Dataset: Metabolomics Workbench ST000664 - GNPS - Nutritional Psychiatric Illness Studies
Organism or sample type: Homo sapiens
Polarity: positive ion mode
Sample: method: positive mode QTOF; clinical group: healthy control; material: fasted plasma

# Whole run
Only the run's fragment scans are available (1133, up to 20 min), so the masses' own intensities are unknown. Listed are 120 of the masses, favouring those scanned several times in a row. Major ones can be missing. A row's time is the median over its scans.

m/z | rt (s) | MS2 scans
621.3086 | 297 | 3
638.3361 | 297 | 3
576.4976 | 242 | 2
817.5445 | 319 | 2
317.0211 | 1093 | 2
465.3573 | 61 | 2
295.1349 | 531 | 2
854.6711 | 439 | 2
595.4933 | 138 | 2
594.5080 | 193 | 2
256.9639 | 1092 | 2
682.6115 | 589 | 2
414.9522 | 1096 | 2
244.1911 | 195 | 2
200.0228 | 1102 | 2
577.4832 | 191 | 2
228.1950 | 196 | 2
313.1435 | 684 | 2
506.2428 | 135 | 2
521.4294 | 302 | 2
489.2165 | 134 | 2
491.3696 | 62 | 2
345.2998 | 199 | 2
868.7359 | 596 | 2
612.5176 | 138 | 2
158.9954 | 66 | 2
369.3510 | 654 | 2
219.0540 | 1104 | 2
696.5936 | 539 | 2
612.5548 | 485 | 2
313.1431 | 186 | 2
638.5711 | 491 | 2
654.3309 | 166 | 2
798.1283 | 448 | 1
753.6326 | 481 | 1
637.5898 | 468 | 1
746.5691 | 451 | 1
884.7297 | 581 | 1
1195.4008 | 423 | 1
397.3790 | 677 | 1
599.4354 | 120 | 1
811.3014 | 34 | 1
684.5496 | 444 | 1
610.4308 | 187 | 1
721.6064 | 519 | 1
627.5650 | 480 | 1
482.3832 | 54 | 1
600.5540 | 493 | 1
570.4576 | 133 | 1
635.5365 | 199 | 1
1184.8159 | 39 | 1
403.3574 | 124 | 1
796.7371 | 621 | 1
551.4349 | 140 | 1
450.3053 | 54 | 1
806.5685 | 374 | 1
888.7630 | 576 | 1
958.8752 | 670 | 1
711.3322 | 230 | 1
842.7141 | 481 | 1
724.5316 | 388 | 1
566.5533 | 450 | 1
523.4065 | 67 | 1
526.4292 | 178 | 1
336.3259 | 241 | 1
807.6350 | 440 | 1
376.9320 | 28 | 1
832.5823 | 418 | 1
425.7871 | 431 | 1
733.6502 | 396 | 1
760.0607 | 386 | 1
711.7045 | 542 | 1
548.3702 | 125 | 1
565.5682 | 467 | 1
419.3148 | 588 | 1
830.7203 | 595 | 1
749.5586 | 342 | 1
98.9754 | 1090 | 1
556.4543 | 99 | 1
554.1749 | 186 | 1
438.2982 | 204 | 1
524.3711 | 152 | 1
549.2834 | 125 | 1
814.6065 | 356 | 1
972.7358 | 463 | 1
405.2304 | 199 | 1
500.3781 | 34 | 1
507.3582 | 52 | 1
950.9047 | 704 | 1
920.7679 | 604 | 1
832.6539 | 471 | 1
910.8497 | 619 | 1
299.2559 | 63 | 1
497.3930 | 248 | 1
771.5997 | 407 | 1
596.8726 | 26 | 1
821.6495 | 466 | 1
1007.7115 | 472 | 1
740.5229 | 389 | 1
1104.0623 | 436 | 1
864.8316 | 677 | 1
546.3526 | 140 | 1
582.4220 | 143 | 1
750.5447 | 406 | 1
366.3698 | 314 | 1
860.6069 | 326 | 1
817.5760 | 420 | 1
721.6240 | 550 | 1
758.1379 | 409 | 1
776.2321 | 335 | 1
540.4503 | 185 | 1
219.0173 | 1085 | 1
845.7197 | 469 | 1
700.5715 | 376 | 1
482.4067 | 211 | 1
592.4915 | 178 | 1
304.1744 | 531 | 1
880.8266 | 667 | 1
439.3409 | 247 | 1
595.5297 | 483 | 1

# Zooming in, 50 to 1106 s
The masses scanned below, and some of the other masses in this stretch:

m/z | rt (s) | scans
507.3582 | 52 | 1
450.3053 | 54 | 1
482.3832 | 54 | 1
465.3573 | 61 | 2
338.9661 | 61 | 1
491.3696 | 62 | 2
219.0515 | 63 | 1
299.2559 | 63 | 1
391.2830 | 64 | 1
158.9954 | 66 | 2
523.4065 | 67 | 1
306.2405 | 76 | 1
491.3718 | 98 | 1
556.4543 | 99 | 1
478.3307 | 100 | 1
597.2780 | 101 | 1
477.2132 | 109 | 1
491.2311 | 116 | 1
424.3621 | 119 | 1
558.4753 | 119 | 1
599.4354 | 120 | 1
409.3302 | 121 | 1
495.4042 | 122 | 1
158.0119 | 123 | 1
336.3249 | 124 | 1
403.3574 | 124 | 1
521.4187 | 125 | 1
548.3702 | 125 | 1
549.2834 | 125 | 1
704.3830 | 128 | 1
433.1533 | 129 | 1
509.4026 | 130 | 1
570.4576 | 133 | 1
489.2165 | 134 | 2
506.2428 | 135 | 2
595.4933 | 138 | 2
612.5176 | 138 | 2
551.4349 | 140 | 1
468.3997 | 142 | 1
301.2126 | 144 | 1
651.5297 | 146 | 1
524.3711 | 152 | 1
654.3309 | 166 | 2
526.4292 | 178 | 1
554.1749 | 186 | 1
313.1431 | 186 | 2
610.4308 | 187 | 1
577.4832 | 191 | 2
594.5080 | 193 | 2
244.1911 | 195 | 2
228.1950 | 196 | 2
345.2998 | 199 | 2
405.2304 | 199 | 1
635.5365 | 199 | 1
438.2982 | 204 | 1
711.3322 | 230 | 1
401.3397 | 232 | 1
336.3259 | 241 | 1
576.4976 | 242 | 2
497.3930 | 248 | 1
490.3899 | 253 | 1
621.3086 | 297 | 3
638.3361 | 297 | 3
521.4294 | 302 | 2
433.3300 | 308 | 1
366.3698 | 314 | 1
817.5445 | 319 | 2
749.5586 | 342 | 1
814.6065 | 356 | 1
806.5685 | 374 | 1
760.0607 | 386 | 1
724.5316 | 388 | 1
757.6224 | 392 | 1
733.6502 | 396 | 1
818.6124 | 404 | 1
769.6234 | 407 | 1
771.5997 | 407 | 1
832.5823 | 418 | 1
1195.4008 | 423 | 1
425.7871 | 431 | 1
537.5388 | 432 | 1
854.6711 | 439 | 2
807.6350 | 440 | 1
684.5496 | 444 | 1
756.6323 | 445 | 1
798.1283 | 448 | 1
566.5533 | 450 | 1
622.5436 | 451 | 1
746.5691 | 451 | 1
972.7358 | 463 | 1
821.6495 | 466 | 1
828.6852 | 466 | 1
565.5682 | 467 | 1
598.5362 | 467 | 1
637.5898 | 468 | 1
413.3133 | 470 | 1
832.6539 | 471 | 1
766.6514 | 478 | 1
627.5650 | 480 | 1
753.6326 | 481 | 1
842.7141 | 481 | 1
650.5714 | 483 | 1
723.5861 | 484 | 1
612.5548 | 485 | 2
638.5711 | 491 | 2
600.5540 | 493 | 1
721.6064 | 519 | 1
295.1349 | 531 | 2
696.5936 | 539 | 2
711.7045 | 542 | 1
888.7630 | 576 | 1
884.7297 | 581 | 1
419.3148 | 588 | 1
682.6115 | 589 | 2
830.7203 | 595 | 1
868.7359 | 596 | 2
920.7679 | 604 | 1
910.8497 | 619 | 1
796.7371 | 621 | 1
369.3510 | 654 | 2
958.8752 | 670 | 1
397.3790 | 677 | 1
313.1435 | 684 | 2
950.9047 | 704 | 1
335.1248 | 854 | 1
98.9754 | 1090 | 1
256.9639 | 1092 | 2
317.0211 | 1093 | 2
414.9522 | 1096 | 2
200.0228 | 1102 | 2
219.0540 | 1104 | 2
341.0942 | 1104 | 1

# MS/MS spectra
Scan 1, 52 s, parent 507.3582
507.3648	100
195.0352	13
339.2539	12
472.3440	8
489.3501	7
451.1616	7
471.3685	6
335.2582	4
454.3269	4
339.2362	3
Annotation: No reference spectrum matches. Formula: undetermined. Losses from the precursor: H2O to 489.3501.

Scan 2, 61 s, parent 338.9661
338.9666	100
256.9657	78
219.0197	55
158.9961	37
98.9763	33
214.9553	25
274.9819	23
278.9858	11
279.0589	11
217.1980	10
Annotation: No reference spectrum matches. Formula: undetermined.

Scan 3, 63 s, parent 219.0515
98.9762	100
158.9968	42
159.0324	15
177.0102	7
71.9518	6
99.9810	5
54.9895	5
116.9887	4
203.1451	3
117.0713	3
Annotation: Likely metal adduct ion.

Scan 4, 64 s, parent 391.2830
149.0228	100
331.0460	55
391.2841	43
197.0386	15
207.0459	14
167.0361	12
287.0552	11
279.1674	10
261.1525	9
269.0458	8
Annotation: Likely formula C24H38O4 ([M+H]+, ion C24H39O4+).

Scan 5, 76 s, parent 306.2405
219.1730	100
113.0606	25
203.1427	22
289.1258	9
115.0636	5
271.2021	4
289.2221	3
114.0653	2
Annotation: The ion is C19H32NO2+. Class: Benzene and substituted derivatives.
Peaks:
  113.0606 C6H9O2+
  203.1427 C14H19O+
  219.1730 C15H23O+ (loss of C4H9NO)

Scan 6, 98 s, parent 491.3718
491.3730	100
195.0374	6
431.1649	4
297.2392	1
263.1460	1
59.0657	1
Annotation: Tentative composition C28H52NaO5+. Another ion of the same compound would help confirm this.

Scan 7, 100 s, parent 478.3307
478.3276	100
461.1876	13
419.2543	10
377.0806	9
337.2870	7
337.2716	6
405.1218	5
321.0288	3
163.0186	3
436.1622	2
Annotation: Tentative composition C24H49NO6P+. Another ion of the same compound would help confirm this.

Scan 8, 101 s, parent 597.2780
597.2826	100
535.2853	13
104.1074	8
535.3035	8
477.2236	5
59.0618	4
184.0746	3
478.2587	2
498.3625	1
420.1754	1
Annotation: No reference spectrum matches. Formula: undetermined. Fragments with one fitting formula: 104.1074 C5H14NO+, 59.0618 C2H7N2+. Often a marker: 104.1074 (choline); isomers are possible.

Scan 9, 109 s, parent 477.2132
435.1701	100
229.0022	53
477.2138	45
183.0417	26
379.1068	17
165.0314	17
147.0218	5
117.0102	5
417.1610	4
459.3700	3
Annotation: Tentative composition C22H39O7P2+. Class: Benzene and substituted derivatives.
Peaks:
  147.0218 C5H8O3P+
  165.0314 C5H10O4P+
  229.0022 C5H11O6P2+
  379.1068 C15H25O7P2+ (loss of C7H14)
  417.1610 C19H31O6P2+ (loss of C3H8O)
  435.1701 C19H33O7P2+ (loss of C3H6)
  477.2138 precursor

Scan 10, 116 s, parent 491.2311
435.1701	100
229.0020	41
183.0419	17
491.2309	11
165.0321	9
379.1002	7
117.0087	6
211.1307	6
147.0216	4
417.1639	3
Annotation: Tentative composition C23H41O7P2+. Class: Benzene and substituted derivatives.
Peaks:
  147.0216 C5H8O3P+
  165.0321 C5H10O4P+
  229.0020 C5H11O6P2+
  435.1701 C19H33O7P2+ (loss of C4H8)
  491.2309 precursor

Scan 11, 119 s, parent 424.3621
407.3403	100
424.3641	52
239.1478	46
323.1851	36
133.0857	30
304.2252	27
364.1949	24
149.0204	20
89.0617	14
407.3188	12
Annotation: [M+NH4]+ of C22H46O6; a weak lead is Laureth-5, CCCCCCCCCCCCOCCOCCOCCOCCOCCO or something close to it.
Peaks:
  239.1478 C10H23O6+
  407.3403 C22H47O6+ (loss of NH3)
  424.3641 precursor

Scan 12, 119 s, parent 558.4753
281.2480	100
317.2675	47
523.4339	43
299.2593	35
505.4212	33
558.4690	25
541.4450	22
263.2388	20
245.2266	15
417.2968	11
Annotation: Tentative composition C32H64NO6+.
Peaks:
  245.2266 C18H29+
  263.2388 C18H31O+
  281.2480 C18H33O2+
  299.2593 C18H35O3+
  317.2675 C18H37O4+
  523.4339 C32H59O5+ (loss of H2O + NH3)
  541.4450 C32H61O6+ (loss of NH3)
  558.4690 precursor

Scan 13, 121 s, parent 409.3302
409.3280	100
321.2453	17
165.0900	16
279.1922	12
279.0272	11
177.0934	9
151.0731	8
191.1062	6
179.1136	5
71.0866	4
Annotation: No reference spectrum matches. Formula: undetermined. Fragments with one fitting formula: 71.0866 C5H11+.

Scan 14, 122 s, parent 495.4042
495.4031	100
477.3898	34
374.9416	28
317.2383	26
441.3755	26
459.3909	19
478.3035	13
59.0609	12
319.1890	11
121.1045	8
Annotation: Tentative composition C30H55O5+.

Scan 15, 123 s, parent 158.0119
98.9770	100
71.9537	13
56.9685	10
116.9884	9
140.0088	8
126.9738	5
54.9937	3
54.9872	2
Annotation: Likely inorganic or metal-containing ion.

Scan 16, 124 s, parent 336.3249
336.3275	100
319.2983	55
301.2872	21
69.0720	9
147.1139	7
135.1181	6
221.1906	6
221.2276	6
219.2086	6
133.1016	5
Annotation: Tentative composition C22H42NO+.
Peaks:
  133.1016 C10H13+
  135.1181 C10H15+
  221.1906 C15H25O+
  221.2276 C16H29+
  301.2872 C22H37+ (loss of H2O + NH3)
  319.2983 C22H39O+ (loss of NH3)
  336.3275 precursor

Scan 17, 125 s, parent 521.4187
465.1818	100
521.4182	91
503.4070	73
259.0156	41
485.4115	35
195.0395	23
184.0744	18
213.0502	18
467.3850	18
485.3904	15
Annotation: Tentative composition C32H57O5+. A better scan would help confirm this.

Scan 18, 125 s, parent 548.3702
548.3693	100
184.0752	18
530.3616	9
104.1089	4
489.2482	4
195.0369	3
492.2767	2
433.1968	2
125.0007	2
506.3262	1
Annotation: Probably LPC 20:2, C28H54NO7P, as [M+H]+.
Peaks:
  125.0007 C2H6O4P+
  506.3262 C25H49NO7P+ (loss of C3H6)
  530.3616 C28H53NO6P+ (loss of H2O)
  548.3693 precursor

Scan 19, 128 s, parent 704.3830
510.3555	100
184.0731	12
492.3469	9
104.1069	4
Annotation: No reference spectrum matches. Ranked ion formulas (unconfirmed): C34H58NO14+, score 0.14.

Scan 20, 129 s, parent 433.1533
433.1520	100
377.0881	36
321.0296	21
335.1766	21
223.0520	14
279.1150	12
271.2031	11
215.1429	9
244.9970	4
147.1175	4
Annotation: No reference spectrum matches. Formula: undetermined. Losses from the precursor: H3PO4 to 335.1766. Fragments with one fitting formula: 147.1175 C11H15+.

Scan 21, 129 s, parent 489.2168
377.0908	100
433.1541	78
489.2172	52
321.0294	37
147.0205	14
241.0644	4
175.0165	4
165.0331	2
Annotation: Tentative composition C23H39O7P2+. Another ion of the same compound would help confirm this.
Peaks:
  147.0205 C5H8O3P+
  175.0165 C6H8O4P+
  321.0294 C11H15O7P2+
  377.0908 C15H23O7P2+
  433.1541 C19H31O7P2+ (loss of C4H8)
  489.2172 precursor

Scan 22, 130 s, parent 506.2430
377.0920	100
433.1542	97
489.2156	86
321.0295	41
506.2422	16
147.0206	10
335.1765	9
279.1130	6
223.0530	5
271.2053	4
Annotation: Likely formula C23H38O7P2 ([M+NH4]+, ion C23H42NO7P2+).
Peaks:
  147.0206 C5H8O3P+
  271.2053 C19H27O+
  321.0295 C11H15O7P2+
  377.0920 C15H23O7P2+
  433.1542 C19H31O7P2+ (loss of C4H11N)
  489.2156 C23H39O7P2+ (loss of NH3)
  506.2422 precursor
Chance of each structure for C23H38O7P2 [M+NH4]+:
  CC(C)(C)c1cc(C(C)(C)C)c(OP2OCC3(CO2)COP(=O)(O)OC3)c(C(C)(C)C)c1 (in silico) (0.18)
  not listed (0.82)

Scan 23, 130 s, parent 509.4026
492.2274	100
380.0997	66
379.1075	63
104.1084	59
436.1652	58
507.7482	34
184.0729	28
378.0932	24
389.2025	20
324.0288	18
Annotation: The ion is C27H57O8+. Another ion of the same compound would help confirm this.

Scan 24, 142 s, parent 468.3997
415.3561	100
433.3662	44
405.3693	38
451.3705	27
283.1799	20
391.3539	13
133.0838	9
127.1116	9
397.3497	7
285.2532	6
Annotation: Tentative composition C28H54NO4+. A better scan would help confirm this.
Peaks:
  127.1116 C8H15O+
  397.3497 C28H45O+
  415.3561 C28H47O2+ (loss of 2 H2O + NH3)
  433.3662 C28H49O3+ (loss of H2O + NH3)

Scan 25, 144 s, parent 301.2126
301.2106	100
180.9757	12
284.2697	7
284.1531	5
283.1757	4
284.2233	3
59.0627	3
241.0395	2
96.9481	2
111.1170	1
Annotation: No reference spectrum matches. Formula: undetermined. Fragments with one fitting formula: 111.1170 C8H15+.

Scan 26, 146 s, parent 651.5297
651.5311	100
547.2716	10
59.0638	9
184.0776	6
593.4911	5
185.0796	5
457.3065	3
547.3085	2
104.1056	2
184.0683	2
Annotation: Tentative composition C38H71N2O6+. Another ion of the same compound would help confirm this.

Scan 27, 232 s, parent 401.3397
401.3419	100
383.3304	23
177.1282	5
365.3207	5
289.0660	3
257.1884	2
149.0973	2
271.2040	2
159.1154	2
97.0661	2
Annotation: The ion is C27H45O2+. Class: Steroids and steroid derivatives.
Peaks:
  97.0661 C6H9O+
  149.0973 C10H13O+
  177.1282 C12H17O+
  257.1884 C18H25O+
  271.2040 C19H27O+
  365.3207 C27H41+ (loss of 2 H2O)
  383.3304 C27H43O+ (loss of H2O)
  401.3419 precursor

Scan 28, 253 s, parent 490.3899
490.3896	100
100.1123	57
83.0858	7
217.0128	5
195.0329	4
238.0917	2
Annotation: The ion is C30H52NO4+. Class: Steroids and steroid derivatives.
Peaks:
  83.0858 C6H11+
  100.1123 C6H14N+
  490.3896 precursor

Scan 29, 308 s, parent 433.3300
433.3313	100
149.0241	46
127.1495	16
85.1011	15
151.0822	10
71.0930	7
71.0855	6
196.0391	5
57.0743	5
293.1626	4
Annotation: Likely formula C27H44O4 ([M+H]+, ion C27H45O4+).
Peaks:
  71.0855 C5H11+
  85.1011 C6H13+
  127.1495 C9H19+
  149.0241 C8H5O3+
  433.3313 precursor
Chance of each structure for C27H44O4 [M+H]+:
  2-O-decyl 1-O-nonyl benzene-1,2-dicarboxylate, CCCCCCCCCCOC(=O)c1ccccc1C(=O)OCCCCCCCCC (0.07)
  C=CC(C)(C)OC(=O)C(C)C1CCC2C3C(O)CC4CC(O)CCC4(C)C3CCC12C (0.05)
  not listed (0.88)

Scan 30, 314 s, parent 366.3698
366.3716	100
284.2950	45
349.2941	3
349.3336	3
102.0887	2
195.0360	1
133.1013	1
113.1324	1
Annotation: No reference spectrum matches. Ranked ion formulas (unconfirmed): C24H48NO+, score 0.36.

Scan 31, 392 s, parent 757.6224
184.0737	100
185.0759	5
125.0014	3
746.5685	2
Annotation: [M+H]+ of SM 38:2;O2, C43H85N2O6P (rule-based lipid annotation).
Peaks:
  184.0737 C5H15NO4P+

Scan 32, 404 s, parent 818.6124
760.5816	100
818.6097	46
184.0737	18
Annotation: A weak lead: PC O-40:7, C48H84NO7P, [M+H]+.
Peaks:
  184.0737 C5H15NO4P+
  818.6097 precursor

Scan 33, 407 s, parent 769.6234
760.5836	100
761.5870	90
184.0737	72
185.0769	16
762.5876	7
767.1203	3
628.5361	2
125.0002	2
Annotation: Precursor ion composition C44H86N2O6P+; no structure assigned.
Peaks:
  184.0737 C5H15NO4P+

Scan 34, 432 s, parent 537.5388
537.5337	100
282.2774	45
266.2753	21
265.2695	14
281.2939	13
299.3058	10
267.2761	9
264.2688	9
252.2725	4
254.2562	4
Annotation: Likely formula C34H68N2O2 ([M+H]+, ion C34H69N2O2+).
Peaks:
  264.2688 C18H34N+
  281.2939 C18H37N2+
  282.2774 C18H36NO+
  299.3058 C18H39N2O+
  537.5337 precursor
Chance of each structure for C34H68N2O2 [M+H]+:
  N-(1-amino-3-hydroxyoctadec-4-en-2-yl)hexadecanamide, CCCCCCCCCCCCCC=CC(O)C(CN)NC(=O)CCCCCCCCCCCCCCC (0.26)
  N-[2-(hexadecanoylamino)ethyl]hexadecanamide, CCCCCCCCCCCCCCCC(=O)NCCNC(=O)CCCCCCCCCCCCCCC (0.09)
  N-[1-(hexadecanoylamino)ethyl]hexadecanamide, CCCCCCCCCCCCCCCC(=O)NC(C)NC(=O)CCCCCCCCCCCCCCC (0.04)
  not listed (0.61)

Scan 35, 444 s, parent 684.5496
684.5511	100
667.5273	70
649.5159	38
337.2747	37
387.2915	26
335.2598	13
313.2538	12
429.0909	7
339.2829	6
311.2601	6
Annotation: Tentative composition C43H74NO5+.
Peaks:
  311.2601 C19H35O3+
  313.2538 C22H33O+
  335.2598 C21H35O3+
  337.2747 C21H37O3+
  387.2915 C25H39O3+
  649.5159 C43H69O4+ (loss of H2O + NH3)
  667.5273 C43H71O5+ (loss of NH3)
  684.5511 precursor

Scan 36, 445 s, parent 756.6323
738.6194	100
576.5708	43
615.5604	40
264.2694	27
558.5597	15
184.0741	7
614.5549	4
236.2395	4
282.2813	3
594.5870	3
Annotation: Likely formula C44H85NO8 ([M+H]+, ion C44H86NO8+). Class: Sphingolipids.
Peaks:
  264.2694 C18H34N+
  558.5597 C38H72NO+
  576.5708 C38H74NO2+
  615.5604 C37H75O6+
  738.6194 C44H84NO7+ (loss of H2O)

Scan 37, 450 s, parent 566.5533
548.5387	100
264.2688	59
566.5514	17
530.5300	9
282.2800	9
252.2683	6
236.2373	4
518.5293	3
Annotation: Likely formula C36H71NO3 ([M+H]+, ion C36H72NO3+). Class: Sphingolipids.
Peaks:
  252.2683 C17H34N+
  264.2688 C18H34N+
  282.2800 C18H36NO+
  530.5300 C36H68NO+ (loss of 2 H2O)
  548.5387 C36H70NO2+ (loss of H2O)
  566.5514 precursor

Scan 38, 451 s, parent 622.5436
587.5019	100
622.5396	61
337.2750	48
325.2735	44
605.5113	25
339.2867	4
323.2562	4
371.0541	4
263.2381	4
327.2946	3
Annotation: Tentative composition C38H72NO5+.
Peaks:
  323.2562 C20H35O3+
  325.2735 C20H37O3+
  337.2750 C21H37O3+
  587.5019 C38H67O4+ (loss of H2O + NH3)
  605.5113 C38H69O5+ (loss of NH3)
  622.5396 precursor

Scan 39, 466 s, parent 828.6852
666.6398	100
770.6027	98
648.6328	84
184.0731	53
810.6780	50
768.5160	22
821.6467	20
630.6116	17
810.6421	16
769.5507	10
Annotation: ether phosphatidylcholine; PC O-40:2; C48H94NO7P; [M+H]+.
Peaks:
  184.0731 C5H15NO4P+
  648.6328 C42H82NO3+
  666.6398 C42H84NO4+
  770.6027 C44H85NO7P+ (loss of C4H10)
  810.6780 C48H93NO6P+ (loss of H2O)

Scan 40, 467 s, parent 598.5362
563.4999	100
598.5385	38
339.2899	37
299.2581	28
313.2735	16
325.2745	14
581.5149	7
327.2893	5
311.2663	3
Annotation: diacylglycerol; DG 33:1; C36H68O5; [M+NH4]+.
Peaks:
  299.2581 C18H35O3+
  313.2735 C19H37O3+
  325.2745 C20H37O3+
  327.2893 C20H39O3+
  339.2899 C21H39O3+
  563.4999 C36H67O4+ (loss of H2O + NH3)
  581.5149 C36H69O5+ (loss of NH3)
  598.5385 precursor

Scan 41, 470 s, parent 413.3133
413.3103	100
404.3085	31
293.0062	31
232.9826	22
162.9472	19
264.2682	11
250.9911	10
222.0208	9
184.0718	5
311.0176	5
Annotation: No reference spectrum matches. Formula: undetermined.

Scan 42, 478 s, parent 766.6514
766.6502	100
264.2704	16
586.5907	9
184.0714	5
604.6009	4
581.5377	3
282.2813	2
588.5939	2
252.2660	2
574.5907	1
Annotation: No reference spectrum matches. Formula: undetermined. Losses from the precursor: C6H10O5 to 604.6009, C6H12O6 to 586.5907.

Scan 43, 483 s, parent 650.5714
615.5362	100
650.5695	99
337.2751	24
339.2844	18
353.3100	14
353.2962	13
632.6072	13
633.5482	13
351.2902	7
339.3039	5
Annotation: Likely formula C40H72O5 ([M+NH4]+, ion C40H76NO5+). Class: Glycerolipids.
Peaks:
  337.2751 C21H37O3+
  339.3039 C25H39+
  351.2902 C22H39O3+
  615.5362 C40H71O4+ (loss of H2O + NH3)
  633.5482 C40H73O5+ (loss of NH3)
  650.5695 precursor

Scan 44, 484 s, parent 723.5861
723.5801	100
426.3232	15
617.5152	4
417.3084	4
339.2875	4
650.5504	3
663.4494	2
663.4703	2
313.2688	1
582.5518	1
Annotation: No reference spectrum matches. Ranked ion formulas (unconfirmed): C42H79N2O7+, score 0.09.

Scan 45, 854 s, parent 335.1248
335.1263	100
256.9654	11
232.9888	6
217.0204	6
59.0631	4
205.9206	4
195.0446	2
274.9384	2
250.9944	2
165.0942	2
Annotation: Tentative composition C19H20NaO4+.

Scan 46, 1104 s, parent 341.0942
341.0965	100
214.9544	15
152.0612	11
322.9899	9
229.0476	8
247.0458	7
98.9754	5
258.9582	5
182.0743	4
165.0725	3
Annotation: Tentative composition C19H18O4P+. A better scan would help confirm this.

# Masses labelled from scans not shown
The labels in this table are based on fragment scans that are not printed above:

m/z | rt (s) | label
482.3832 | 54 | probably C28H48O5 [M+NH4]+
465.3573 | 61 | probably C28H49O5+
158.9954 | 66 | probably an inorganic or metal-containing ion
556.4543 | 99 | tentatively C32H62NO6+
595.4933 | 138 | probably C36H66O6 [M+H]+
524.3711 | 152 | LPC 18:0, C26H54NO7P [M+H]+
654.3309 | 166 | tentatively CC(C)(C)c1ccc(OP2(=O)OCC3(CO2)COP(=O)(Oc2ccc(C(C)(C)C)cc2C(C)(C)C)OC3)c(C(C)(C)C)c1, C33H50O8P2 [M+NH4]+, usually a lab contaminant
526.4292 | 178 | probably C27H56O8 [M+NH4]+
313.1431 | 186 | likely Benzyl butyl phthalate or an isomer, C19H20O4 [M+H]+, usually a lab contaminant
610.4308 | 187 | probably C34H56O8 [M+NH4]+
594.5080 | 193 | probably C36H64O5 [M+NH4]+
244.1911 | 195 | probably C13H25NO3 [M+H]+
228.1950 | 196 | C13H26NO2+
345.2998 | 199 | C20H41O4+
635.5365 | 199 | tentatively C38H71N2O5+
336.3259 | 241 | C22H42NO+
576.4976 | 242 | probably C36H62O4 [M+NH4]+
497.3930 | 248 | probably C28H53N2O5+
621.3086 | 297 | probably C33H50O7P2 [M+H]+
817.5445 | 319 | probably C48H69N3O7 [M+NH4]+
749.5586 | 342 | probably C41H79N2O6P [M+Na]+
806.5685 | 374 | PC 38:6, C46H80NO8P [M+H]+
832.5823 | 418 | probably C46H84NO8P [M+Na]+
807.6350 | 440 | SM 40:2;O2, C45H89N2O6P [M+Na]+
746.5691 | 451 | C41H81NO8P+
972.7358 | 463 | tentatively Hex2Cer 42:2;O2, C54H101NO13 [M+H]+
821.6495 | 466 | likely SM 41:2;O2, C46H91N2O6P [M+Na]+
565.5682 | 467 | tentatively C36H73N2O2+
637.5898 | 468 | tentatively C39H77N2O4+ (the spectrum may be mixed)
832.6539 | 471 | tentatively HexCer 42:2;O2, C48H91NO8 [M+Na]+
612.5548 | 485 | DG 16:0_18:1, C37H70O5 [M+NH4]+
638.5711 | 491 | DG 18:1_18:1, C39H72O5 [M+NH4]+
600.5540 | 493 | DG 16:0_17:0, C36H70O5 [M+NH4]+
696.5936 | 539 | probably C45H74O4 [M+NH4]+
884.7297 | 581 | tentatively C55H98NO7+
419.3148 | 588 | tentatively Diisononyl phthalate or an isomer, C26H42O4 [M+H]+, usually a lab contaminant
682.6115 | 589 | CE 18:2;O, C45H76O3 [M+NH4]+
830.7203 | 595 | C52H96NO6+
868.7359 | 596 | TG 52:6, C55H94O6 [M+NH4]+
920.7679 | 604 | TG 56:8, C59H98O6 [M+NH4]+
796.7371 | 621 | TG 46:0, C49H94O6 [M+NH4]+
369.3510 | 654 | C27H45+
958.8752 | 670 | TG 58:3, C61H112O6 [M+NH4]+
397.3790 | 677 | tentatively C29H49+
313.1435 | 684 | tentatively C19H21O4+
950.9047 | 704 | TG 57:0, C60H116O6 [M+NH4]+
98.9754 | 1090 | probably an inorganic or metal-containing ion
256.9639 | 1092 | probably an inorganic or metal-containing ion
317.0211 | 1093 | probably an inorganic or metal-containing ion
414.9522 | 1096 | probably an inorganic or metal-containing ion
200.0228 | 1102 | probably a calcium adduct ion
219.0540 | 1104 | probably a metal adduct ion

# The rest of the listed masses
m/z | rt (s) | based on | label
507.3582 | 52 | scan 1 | unlabelled
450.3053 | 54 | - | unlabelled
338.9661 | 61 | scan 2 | unlabelled
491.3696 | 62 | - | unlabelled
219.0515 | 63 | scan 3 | probably a metal adduct ion
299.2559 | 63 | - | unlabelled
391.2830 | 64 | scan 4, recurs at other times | probably C24H38O4 [M+H]+ (perhaps background, or a peak's tail)
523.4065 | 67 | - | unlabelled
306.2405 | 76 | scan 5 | C19H32NO2+
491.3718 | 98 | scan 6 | tentatively C28H52NaO5+
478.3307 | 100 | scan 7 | tentatively C24H49NO6P+
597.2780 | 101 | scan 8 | unlabelled
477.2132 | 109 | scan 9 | tentatively C22H39O7P2+
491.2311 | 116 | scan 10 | tentatively C23H41O7P2+
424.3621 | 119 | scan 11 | tentatively Laureth-5 or an isomer, C22H46O6 [M+NH4]+, usually a lab contaminant
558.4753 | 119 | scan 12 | tentatively C32H64NO6+
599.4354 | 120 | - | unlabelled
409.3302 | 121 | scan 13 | unlabelled
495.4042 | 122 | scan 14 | tentatively C30H55O5+
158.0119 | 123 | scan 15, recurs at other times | probably an inorganic or metal-containing ion (perhaps background, or a peak's tail)
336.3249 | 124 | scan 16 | tentatively C22H42NO+
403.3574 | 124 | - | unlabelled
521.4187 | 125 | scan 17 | tentatively C32H57O5+
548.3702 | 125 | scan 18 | likely LPC 20:2, C28H54NO7P [M+H]+
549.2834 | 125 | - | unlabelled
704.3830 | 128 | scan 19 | unlabelled
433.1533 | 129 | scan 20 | unlabelled
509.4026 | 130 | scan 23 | probably C27H57O8+
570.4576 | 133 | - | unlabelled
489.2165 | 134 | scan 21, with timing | probably [M+H]+ of the molecule that gives 506.2428 (C23H38O7P2)
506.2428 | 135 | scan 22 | probably C23H38O7P2 [M+NH4]+
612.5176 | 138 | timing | probably [M+NH4]+ of the molecule that gives 595.4933 (C36H66O6)
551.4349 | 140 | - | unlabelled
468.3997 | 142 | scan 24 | tentatively C28H54NO4+
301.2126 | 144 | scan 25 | unlabelled
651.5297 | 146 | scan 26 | tentatively C38H71N2O6+
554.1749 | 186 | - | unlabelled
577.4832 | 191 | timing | probably [M+H]+ of the molecule that gives 594.5080 (C36H64O5)
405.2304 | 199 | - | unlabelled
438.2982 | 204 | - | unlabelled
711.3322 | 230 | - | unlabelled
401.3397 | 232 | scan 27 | C27H45O2+
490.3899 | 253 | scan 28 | C30H52NO4+
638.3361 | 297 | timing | probably [M+NH4]+ of the molecule that gives 621.3086 (C33H50O7P2)
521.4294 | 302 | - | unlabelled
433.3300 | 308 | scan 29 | probably C27H44O4 [M+H]+
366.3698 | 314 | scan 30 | unlabelled
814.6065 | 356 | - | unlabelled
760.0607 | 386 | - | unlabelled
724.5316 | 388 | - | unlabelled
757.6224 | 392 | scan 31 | SM 38:2;O2, C43H85N2O6P [M+H]+
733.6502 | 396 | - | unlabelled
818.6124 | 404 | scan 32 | tentatively PC O-40:7, C48H84NO7P [M+H]+
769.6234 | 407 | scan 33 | C44H86N2O6P+
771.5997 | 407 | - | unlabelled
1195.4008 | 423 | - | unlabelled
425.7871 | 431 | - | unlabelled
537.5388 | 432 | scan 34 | probably C34H68N2O2 [M+H]+
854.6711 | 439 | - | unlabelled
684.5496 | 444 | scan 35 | tentatively C43H74NO5+
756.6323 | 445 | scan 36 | probably C44H85NO8 [M+H]+
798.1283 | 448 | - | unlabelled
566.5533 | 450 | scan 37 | probably C36H71NO3 [M+H]+
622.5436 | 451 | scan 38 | tentatively C38H72NO5+
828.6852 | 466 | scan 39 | PC O-40:2, C48H94NO7P [M+H]+
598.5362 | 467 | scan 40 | DG 33:1, C36H68O5 [M+NH4]+
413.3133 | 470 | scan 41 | unlabelled
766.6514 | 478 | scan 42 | unlabelled
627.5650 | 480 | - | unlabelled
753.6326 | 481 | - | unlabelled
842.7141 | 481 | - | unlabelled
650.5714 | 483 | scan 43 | probably C40H72O5 [M+NH4]+
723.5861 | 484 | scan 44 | unlabelled
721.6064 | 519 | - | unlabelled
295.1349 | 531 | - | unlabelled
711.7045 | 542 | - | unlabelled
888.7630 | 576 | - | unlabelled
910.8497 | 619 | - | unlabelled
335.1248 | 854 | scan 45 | tentatively C19H20NaO4+
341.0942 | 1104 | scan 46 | tentatively C19H18O4P+

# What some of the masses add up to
- At 135 s, 2 masses probably come from one molecule, C23H38O7P2: 506.2428 [M+NH4]+ and 489.2165 [M+H]+.
- At 138 s, 2 masses probably come from one molecule, C36H66O6: 595.4933 [M+H]+ and 612.5176 [M+NH4]+.
- At 193 s, 2 masses probably come from one molecule, C36H64O5: 594.5080 [M+NH4]+ and 577.4832 [M+H]+.
- At 297 s, 2 masses probably come from one molecule, C33H50O7P2: 621.3086 [M+H]+ and 638.3361 [M+NH4]+.